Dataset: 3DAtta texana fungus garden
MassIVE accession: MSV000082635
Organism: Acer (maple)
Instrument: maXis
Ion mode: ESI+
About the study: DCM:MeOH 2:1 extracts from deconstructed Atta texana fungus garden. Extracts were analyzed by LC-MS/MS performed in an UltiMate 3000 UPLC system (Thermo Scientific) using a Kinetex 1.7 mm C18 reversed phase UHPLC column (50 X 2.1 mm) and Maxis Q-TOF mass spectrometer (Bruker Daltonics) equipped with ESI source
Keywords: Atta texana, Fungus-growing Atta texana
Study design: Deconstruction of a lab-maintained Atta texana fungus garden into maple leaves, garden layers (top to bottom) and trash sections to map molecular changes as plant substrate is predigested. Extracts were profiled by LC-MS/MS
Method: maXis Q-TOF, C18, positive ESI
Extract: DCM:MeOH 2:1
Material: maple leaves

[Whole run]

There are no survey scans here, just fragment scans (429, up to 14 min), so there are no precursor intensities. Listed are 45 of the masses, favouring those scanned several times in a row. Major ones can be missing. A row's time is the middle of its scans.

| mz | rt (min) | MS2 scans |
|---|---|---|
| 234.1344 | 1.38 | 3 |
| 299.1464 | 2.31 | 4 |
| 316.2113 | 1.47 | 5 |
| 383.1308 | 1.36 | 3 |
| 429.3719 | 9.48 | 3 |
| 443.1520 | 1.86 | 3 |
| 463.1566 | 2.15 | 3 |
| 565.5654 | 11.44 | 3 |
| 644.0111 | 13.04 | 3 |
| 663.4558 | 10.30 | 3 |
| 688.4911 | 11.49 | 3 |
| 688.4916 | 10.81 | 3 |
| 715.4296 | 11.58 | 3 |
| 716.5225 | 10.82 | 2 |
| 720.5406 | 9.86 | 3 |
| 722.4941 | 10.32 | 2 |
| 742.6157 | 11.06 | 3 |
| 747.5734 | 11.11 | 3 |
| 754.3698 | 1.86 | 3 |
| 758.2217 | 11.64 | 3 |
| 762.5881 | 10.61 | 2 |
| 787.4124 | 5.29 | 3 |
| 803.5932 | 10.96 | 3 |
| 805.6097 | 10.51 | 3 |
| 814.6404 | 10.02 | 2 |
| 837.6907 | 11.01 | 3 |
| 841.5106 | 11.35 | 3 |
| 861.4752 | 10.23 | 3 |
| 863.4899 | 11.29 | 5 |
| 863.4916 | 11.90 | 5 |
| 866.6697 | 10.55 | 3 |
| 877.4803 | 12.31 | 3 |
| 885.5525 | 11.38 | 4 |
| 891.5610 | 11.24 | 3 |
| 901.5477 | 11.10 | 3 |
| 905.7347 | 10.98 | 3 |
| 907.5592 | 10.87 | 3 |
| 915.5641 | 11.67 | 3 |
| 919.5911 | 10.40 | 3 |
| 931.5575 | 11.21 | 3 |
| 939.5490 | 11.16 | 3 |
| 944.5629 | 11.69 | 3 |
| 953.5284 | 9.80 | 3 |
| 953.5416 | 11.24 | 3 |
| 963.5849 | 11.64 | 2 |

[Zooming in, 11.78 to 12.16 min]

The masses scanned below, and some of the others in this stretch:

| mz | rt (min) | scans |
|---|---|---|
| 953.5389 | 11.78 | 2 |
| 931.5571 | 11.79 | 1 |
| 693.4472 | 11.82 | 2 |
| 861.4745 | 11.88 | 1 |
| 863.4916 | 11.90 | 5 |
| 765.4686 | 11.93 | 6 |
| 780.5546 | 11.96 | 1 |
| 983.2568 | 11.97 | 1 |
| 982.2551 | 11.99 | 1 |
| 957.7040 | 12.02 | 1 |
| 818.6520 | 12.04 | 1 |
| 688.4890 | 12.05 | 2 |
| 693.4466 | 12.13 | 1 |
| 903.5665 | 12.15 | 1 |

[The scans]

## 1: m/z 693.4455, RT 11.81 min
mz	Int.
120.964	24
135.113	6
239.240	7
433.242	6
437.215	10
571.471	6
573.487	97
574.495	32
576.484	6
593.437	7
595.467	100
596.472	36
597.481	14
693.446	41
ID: Lipid PA 34:3 (C37H67O8P, [M+Na]+); chains and positions are not fixed. Estimated probability 0.90.
Assigned peaks: 693.446 = C37H67NaO8P+ (precursor); 597.481 = C37H66NaO4+ loss of HO4P; 595.467 = C37H64NaO4+ loss of H3PO4; 573.487 = C35H66NaO4+; 571.471 = C35H64NaO4+

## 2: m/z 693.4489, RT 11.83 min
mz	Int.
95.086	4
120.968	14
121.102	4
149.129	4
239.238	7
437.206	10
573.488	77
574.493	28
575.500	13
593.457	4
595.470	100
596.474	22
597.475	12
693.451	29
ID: Lipid PA 34:3 (C37H67O8P, [M+Na]+); chains and positions are not fixed. Estimated probability 0.92.
Assigned peaks: 693.451 = C37H67NaO8P+ (precursor); 595.470 = C37H64NaO4+ loss of H3PO4; 573.488 = C35H66NaO4+; 437.206 = C21H35NaO6P+; 239.238 = C16H31O+; 120.968 = C2H2O4P+

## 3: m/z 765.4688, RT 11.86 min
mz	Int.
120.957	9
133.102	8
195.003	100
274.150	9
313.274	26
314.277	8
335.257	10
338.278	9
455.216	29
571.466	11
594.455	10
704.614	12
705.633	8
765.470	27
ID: Best ion formula, uncertain: C40H71NaO10P+.
Assigned peaks: 765.470 = C40H71NaO10P+ (precursor); 313.274 = C19H37O3+; 195.003 = C3H9NaO6P+; 133.102 = C10H13+

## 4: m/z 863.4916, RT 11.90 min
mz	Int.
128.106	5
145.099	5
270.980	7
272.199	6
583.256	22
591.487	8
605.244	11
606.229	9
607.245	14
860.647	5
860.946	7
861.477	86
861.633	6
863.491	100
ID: Best ion formula, uncertain: C48H72NaO12+.

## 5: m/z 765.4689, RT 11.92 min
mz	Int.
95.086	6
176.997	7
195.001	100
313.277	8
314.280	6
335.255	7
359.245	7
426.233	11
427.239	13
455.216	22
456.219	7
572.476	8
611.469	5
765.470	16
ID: Ion C40H71NaO10P+, likely [M+Na]+ of C40H71O10P; structure open. Estimated probability 0.74.
Assigned peaks: 765.470 = C40H71NaO10P+ (precursor); 427.239 = C24H37NaO3P+; 335.255 = C19H36NaO3+; 195.001 = C3H9NaO6P+; 95.086 = C7H11+

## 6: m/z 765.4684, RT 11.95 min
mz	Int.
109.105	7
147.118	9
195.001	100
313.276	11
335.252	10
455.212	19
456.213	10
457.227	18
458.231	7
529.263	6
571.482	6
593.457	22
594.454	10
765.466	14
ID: Best ion formula, uncertain: C40H71NaO10P+. This scan alone may not settle the call.

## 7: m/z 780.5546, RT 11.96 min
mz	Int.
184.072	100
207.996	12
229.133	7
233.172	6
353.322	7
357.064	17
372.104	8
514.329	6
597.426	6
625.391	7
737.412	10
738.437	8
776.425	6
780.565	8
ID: phosphatidylcholine; PC 36:5; C44H78NO8P; [M+H]+.
Assigned peaks: 597.426 = C34H62O6P+; 514.329 = C27H49NO6P+; 353.322 = C26H41+; 184.072 = C5H15NO4P+

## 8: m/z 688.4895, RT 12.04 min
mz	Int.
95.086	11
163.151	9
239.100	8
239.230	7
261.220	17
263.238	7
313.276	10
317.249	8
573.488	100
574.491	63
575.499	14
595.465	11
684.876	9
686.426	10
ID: The ion is C37H71NO8P+. Estimated probability 0.99. Class: Glycerophospholipids.
Assigned peaks: 574.491 = C33H69NO4P+; 317.249 = C21H33O2+; 263.238 = C18H31O+; 261.220 = C18H29O+; 95.086 = C7H11+

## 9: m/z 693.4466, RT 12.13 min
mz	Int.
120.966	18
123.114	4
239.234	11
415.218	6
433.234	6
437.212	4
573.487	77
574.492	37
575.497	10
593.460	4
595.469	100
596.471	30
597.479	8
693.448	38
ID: Lipid PA 34:3 (C37H67O8P, [M+Na]+); chains and positions are not fixed. Estimated probability 0.94.
Assigned peaks: 595.469 = C37H64NaO4+ loss of H3PO4; 573.487 = C35H66NaO4+

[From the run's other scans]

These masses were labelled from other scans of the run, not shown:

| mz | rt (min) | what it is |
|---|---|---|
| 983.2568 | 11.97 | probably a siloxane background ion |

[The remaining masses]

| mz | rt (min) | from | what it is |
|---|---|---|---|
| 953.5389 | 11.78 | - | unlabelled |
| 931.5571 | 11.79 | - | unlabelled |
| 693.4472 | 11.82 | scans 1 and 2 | PA 34:3, C37H67O8P [M+Na]+ |
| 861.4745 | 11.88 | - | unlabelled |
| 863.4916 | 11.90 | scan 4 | tentatively C48H72NaO12+ |
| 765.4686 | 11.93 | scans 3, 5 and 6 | probably C40H71O10P [M+Na]+ |
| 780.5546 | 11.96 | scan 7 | PC 36:5, C44H78NO8P [M+H]+ |
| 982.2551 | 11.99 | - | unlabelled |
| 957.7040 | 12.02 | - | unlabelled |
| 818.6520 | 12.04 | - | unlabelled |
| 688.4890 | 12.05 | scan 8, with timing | probably [M+NH4]+ of the molecule that gives 693.4466 (PA 34:3) |
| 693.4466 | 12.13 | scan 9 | PA 34:3, C37H67O8P [M+Na]+ |
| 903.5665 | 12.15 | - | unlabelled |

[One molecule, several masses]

- At 12.13 min, 2 masses probably come from one molecule, PA 34:3 (C37H67O8P): 693.4466 [M+Na]+ and 688.4890 [M+NH4]+.